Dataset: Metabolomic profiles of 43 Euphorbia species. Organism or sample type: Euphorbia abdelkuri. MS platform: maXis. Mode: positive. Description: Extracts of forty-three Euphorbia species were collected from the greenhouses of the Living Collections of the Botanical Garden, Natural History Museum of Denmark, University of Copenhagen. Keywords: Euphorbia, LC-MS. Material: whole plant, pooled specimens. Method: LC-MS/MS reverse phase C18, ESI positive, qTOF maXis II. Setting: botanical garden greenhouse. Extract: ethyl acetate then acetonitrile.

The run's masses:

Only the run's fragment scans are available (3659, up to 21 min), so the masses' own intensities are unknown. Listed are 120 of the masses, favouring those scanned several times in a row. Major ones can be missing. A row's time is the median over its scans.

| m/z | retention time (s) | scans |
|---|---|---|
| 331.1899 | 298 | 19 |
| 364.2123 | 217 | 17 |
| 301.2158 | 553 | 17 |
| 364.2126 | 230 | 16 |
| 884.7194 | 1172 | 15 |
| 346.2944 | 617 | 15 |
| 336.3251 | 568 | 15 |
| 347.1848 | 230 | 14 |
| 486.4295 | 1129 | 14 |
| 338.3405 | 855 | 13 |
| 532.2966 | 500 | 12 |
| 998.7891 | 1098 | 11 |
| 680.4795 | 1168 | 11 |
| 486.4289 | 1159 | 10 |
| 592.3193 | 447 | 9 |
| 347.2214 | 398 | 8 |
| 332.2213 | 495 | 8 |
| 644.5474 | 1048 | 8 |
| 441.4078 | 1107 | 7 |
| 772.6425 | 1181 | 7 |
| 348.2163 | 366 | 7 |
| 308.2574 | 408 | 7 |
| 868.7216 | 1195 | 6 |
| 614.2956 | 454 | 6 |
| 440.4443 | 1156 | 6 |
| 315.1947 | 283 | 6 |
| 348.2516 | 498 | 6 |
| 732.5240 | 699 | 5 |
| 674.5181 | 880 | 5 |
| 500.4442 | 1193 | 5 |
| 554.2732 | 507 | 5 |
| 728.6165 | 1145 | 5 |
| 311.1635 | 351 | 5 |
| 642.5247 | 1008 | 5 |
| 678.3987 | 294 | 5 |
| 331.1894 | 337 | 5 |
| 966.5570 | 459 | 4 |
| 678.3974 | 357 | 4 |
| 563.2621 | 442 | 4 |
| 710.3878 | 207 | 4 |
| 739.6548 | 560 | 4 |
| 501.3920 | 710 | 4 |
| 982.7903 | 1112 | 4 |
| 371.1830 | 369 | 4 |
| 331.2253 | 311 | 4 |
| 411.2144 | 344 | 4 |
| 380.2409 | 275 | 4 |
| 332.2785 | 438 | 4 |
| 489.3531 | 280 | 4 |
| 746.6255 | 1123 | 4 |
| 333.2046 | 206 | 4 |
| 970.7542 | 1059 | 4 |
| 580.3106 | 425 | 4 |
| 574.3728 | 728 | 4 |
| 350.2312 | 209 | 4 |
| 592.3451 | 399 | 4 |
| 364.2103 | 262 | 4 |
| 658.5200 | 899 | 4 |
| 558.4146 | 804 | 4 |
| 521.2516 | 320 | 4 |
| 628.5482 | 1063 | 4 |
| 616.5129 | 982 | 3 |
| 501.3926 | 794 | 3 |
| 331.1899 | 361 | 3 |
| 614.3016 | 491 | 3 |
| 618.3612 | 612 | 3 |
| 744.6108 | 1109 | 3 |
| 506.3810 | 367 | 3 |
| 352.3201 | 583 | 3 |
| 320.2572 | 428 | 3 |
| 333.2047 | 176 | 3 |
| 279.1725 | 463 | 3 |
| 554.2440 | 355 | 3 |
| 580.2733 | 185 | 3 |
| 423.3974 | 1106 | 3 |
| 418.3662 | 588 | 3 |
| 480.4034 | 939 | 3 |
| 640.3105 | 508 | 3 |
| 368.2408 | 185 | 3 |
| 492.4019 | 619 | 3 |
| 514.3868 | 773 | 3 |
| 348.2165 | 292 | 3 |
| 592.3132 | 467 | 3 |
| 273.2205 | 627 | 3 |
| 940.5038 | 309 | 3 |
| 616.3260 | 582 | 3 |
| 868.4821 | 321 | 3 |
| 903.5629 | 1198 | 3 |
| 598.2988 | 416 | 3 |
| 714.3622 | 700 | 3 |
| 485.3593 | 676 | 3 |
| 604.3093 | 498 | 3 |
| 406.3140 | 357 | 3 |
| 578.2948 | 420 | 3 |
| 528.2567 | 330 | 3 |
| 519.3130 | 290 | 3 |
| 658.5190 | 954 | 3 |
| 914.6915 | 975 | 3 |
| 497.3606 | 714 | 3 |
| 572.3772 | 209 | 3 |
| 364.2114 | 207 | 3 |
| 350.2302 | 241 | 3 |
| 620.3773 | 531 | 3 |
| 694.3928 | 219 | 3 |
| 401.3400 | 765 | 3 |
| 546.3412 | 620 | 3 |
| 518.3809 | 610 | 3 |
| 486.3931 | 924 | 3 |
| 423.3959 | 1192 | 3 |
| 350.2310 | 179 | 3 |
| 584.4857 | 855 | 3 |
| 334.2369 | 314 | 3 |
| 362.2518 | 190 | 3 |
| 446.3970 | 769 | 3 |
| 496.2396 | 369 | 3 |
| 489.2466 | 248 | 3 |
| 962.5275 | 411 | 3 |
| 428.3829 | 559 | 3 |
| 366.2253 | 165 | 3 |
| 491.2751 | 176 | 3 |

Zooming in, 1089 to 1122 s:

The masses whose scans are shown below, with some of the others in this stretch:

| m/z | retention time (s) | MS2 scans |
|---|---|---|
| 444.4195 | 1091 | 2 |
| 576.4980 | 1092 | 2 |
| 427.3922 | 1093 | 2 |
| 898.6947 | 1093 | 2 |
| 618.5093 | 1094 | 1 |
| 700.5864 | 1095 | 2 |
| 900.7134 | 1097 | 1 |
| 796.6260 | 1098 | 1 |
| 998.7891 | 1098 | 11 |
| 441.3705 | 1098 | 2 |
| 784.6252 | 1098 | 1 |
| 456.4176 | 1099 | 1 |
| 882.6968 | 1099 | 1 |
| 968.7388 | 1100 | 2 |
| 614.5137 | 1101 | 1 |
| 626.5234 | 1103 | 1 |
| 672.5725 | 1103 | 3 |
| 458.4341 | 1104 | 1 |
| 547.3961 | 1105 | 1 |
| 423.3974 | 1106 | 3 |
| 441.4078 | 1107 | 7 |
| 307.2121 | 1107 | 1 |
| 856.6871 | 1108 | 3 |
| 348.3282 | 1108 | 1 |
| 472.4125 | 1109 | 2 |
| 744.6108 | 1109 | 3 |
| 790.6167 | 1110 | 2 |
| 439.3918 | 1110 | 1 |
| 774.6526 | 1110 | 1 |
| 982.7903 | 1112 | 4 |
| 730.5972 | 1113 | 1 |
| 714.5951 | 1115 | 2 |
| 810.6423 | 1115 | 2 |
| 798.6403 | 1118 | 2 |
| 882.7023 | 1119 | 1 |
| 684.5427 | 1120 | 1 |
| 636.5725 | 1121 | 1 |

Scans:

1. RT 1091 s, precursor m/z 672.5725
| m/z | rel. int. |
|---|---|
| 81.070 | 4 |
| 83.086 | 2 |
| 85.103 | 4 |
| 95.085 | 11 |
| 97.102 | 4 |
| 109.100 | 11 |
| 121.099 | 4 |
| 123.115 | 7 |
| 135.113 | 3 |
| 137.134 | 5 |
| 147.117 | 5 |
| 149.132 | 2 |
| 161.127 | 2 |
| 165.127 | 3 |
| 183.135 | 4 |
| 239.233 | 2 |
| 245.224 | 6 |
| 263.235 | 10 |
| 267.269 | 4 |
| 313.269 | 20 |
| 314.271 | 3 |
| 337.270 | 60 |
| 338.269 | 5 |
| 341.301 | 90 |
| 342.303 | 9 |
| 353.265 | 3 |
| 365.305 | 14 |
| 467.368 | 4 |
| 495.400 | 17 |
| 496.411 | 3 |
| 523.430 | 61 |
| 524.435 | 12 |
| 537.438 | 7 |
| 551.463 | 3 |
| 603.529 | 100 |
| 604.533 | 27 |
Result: Low-mass fragments fit 109.100 C8H13+, 95.085 C7H11+.

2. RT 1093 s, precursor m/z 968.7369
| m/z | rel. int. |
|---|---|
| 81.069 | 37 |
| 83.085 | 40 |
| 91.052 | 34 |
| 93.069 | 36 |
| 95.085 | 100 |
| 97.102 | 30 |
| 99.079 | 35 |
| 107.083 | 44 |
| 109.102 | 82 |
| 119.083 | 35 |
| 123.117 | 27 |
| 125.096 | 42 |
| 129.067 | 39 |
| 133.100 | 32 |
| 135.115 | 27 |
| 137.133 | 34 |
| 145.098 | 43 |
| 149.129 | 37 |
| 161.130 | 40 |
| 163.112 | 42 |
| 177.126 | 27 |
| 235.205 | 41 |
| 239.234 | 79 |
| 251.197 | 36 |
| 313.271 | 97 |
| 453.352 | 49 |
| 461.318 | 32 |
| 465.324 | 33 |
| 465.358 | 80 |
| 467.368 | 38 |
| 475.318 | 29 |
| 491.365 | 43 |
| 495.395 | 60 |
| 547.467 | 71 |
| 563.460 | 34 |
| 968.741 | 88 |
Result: Low-mass fragments fit 133.100 C10H13+, 95.085 C7H11+, 93.069 C7H9+, 83.085 C6H11+, 81.069 C6H9+.

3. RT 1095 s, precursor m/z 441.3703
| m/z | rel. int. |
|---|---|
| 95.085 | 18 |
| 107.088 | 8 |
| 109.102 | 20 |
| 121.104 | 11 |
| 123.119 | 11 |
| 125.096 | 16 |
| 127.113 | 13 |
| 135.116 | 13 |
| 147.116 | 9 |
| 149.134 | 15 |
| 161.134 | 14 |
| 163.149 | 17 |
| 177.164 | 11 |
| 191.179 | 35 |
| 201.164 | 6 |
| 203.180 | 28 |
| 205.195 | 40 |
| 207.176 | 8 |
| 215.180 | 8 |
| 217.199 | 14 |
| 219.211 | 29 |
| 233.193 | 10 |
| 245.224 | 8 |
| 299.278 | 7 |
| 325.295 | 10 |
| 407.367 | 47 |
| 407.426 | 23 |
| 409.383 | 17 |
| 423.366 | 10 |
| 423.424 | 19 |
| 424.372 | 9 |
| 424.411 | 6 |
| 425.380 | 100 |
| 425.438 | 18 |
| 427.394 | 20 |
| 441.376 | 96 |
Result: Low-mass fragments fit 147.116 C11H15+, 135.116 C10H15+, 125.096 C8H13O+, 95.085 C7H11+.

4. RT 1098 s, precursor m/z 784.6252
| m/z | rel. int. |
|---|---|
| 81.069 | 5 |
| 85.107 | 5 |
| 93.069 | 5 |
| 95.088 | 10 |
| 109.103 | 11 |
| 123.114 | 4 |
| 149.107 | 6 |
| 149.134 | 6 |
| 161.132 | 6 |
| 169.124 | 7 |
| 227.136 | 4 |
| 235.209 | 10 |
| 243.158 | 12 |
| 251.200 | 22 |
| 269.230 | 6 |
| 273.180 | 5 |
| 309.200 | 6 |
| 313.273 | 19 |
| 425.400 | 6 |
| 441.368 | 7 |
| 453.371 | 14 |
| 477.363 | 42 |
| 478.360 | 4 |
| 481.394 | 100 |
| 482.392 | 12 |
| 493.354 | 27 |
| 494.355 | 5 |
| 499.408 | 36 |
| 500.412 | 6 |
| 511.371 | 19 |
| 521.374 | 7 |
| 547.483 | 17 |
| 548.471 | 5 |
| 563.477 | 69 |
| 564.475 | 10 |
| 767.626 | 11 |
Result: Low-mass fragments fit 149.107 C9H13N2+, 93.069 C7H9+.

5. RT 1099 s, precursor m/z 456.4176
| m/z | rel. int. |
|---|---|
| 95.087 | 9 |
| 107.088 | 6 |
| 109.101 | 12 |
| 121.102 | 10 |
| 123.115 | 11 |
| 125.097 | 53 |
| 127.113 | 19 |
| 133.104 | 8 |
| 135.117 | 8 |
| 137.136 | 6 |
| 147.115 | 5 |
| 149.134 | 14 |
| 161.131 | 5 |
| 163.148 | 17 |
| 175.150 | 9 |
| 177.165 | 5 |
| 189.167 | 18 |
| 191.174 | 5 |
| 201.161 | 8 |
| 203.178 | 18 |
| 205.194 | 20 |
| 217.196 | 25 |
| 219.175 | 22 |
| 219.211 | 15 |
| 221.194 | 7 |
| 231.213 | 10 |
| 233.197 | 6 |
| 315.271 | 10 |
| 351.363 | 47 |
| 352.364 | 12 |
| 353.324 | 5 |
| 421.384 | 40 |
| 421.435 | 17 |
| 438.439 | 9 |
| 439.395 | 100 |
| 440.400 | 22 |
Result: Low-mass fragments fit 161.131 C12H17+, 123.115 C9H15+, 109.101 C8H13+.

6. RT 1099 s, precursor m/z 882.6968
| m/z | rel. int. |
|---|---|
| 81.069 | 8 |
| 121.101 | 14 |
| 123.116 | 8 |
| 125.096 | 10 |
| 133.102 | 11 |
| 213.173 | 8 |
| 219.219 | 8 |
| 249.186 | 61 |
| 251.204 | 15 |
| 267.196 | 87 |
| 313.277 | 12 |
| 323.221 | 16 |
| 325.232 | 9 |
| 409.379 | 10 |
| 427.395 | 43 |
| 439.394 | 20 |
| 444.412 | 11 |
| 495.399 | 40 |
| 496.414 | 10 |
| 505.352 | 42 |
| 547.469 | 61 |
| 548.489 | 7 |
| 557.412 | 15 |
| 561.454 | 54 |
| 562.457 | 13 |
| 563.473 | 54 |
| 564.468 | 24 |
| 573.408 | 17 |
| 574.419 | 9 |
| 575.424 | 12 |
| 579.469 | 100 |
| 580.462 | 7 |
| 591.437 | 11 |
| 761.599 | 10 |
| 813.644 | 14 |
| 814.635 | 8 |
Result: Low-mass fragments fit 125.096 C8H13O+, 123.116 C9H15+, 81.069 C6H9+.

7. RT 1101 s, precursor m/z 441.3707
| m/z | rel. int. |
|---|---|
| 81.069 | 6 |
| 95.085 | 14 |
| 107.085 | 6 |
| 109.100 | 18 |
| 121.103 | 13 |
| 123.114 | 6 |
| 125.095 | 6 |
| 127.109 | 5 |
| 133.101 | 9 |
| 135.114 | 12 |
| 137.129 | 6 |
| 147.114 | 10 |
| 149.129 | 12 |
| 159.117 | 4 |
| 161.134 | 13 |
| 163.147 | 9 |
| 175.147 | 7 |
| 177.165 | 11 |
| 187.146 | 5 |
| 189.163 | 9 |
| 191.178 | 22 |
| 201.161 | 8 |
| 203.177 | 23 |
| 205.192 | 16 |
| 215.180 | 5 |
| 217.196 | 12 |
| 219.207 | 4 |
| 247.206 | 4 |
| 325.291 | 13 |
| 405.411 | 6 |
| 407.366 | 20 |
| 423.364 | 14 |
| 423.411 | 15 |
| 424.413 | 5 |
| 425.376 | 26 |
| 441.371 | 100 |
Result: The ion is C30H49O2+. This scan alone may not settle the call.

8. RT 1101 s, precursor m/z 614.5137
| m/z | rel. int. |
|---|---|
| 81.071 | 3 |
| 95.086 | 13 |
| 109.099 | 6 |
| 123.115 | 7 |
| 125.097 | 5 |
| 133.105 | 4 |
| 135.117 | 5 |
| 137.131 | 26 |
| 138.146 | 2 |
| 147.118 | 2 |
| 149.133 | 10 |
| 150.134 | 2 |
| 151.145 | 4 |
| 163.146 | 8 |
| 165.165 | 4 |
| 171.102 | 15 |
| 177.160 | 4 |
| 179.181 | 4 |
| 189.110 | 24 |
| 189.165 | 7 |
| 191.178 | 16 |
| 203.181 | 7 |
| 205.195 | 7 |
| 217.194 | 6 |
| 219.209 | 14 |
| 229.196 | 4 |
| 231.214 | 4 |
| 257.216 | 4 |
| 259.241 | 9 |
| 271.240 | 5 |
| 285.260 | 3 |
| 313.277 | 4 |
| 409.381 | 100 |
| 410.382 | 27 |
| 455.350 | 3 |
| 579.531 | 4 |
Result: Ion C39H68NO4+, likely [M+NH4]+ of C39H64O4; structure open. Likely class: Prenol lipids.
Fragment ions:
  m/z 123.115 C9H15+
  m/z 135.117 C10H15+
  m/z 137.131 C10H17+
  m/z 163.146 C12H19+
  m/z 189.110 C9H17O4+
  m/z 217.194 C16H25+
  m/z 219.209 C16H27+
  m/z 259.241 C19H31+
  m/z 271.240 C20H31+
  m/z 409.381 C30H49+

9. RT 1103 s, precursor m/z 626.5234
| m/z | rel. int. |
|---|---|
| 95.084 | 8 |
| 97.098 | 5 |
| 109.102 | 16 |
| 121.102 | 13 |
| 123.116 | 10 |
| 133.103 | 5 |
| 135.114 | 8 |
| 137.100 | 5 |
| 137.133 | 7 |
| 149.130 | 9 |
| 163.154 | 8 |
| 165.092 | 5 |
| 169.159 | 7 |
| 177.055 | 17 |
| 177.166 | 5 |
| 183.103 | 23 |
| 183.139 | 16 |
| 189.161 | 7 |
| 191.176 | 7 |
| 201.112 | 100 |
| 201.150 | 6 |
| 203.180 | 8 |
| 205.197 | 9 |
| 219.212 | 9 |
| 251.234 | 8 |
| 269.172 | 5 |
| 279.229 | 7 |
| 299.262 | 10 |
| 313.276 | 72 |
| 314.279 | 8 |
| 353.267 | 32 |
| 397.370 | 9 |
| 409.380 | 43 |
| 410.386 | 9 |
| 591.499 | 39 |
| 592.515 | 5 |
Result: Low-mass fragments fit 163.154 C6H19N4O+, 123.116 C9H15+.

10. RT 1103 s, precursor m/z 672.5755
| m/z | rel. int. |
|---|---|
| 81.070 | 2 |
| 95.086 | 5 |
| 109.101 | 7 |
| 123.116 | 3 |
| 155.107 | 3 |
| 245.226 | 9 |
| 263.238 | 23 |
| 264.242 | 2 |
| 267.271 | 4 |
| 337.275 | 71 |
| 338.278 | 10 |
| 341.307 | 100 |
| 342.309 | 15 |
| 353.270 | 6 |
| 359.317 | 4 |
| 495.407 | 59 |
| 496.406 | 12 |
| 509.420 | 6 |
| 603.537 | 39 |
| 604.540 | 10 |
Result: The ion is C39H78NO7+.
Fragment ions:
  m/z 95.086 C7H11+
  m/z 109.101 C8H13+
  m/z 337.275 C24H35N+•
  m/z 341.307 C24H39N+•

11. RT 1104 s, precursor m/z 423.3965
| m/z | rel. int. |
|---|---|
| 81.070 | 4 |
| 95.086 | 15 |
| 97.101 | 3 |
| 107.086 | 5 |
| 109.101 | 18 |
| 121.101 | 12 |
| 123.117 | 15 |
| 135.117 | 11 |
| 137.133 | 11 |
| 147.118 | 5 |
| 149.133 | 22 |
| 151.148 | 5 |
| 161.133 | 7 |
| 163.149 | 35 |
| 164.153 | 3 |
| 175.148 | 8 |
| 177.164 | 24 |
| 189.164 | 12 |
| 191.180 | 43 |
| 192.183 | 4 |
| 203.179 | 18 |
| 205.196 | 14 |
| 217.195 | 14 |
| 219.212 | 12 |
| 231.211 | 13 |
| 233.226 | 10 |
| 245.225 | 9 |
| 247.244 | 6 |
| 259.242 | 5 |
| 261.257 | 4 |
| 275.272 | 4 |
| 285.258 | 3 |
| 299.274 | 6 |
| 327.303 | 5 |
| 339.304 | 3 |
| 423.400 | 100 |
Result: Low-mass fragments fit 123.117 C9H15+, 109.101 C8H13+, 97.101 C7H13+, 95.086 C7H11+.

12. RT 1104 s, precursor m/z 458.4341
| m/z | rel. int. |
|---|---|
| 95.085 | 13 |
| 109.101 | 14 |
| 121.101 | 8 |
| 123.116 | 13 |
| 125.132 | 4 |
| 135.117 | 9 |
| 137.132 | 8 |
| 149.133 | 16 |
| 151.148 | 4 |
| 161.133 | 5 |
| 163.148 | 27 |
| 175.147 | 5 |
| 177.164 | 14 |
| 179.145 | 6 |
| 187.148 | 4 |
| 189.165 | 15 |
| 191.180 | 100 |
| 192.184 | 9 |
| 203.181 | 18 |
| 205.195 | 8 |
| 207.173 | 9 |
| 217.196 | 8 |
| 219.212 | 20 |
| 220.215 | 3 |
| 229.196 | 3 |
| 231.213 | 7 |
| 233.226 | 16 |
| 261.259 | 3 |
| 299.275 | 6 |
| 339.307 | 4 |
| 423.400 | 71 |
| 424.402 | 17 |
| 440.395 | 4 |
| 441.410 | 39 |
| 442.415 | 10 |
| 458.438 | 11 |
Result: Tentative composition C31H56NO+. This ion alone may not settle the call.

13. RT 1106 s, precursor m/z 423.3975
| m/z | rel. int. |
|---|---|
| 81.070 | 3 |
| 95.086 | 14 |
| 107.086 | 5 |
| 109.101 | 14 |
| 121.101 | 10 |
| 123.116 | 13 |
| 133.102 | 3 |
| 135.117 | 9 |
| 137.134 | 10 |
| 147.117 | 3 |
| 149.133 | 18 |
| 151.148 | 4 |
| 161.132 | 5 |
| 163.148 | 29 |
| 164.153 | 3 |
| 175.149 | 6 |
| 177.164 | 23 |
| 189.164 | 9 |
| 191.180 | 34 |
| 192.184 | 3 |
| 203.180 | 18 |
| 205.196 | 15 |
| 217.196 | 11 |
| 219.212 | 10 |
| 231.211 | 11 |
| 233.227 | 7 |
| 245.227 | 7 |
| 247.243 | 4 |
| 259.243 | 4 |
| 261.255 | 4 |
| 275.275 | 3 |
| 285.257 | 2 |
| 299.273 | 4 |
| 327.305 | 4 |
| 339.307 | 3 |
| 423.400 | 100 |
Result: Low-mass fragments fit 161.132 C12H17+, 123.116 C9H15+, 107.086 C8H11+, 81.070 C6H9+.

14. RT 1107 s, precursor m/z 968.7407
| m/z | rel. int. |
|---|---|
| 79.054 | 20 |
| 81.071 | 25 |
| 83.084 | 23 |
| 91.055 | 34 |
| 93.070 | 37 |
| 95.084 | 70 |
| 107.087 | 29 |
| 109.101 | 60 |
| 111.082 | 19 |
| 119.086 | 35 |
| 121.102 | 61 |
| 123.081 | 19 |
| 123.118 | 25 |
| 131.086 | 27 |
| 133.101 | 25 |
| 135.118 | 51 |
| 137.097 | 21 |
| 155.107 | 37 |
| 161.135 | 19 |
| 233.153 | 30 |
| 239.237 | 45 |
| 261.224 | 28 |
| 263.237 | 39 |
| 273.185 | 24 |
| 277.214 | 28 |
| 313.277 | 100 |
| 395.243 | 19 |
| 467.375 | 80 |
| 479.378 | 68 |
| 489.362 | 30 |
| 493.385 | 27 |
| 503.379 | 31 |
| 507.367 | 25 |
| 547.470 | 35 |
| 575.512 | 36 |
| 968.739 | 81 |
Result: Low-mass fragments fit 133.101 C10H13+, 109.101 C8H13+, 95.084 C7H11+, 93.070 C7H9+, 83.084 C6H11+, 79.054 C6H7+.

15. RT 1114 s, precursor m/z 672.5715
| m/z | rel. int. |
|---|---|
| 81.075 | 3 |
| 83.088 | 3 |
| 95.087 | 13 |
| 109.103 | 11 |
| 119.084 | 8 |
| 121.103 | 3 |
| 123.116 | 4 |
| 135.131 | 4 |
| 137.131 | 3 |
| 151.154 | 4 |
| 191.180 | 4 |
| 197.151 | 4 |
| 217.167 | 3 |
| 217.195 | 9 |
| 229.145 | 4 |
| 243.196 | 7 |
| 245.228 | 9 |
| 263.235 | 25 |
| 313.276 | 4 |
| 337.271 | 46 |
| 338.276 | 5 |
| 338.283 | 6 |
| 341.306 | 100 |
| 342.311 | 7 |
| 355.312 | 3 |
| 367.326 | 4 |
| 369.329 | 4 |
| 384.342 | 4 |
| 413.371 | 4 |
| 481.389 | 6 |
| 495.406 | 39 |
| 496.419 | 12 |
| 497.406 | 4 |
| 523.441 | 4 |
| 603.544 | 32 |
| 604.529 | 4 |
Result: Tentative composition C39H78NO7+.
Fragment ions:
  m/z 119.084 C9H11+
  m/z 263.235 C18H31O+
  m/z 337.271 C21H37O3+
  m/z 338.283 C24H36N+
  m/z 341.306 C24H39N+•

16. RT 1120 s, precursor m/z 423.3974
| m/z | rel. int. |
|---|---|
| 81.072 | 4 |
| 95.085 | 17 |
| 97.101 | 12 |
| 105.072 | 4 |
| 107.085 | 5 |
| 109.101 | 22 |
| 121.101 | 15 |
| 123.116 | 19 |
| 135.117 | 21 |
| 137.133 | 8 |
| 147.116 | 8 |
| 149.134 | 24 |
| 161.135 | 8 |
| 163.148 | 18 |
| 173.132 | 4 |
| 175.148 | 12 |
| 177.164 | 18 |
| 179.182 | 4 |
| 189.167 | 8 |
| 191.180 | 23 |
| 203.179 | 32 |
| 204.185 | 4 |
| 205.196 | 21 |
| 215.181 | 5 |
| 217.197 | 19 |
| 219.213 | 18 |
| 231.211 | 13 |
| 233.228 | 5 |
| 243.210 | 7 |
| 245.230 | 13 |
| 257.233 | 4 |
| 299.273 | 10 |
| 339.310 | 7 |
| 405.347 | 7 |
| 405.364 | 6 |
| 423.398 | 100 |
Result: Low-mass fragments fit 173.132 C13H17+, 163.148 C12H19+, 147.116 C11H15+, 123.116 C9H15+, 109.101 C8H13+, 107.085 C8H11+, 97.101 C7H13+, 95.085 C7H11+.

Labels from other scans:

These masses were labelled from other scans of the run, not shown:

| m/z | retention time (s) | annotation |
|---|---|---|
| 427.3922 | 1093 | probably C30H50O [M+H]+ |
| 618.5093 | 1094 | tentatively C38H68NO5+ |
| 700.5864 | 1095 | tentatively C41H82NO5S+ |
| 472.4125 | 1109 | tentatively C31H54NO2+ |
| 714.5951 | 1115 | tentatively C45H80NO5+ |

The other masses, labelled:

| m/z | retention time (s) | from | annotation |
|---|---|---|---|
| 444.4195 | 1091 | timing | probably [M+NH4]+ of the molecule that gives 427.3922 (C30H50O) |
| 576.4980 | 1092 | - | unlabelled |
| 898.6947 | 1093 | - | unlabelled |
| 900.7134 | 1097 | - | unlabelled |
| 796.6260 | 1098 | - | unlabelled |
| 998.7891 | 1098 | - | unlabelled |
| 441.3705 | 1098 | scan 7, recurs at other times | probably C30H49O2+ (perhaps background, or a peak's tail) |
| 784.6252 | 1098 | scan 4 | unlabelled |
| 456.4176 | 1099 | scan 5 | unlabelled |
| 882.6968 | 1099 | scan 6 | unlabelled |
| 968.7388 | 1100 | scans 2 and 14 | unlabelled |
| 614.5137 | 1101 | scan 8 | probably C39H64O4 [M+NH4]+ |
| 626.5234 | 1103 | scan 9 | unlabelled |
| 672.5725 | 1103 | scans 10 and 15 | C39H78NO7+ |
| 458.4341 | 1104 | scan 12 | tentatively C31H56NO+ |
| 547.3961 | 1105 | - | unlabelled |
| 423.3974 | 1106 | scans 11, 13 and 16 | unlabelled |
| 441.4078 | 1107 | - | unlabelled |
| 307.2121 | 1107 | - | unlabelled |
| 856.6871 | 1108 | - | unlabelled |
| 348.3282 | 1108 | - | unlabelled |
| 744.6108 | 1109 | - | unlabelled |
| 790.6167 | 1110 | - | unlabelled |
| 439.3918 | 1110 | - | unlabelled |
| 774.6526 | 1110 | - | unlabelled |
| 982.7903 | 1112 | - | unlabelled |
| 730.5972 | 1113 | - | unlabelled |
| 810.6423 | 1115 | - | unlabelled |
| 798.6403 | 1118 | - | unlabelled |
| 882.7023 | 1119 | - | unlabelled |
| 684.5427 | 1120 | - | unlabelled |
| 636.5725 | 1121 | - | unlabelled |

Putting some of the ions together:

- At 1093 s, 2 masses probably come from one molecule, C30H50O: 427.3922 [M+H]+ and 444.4195 [M+NH4]+.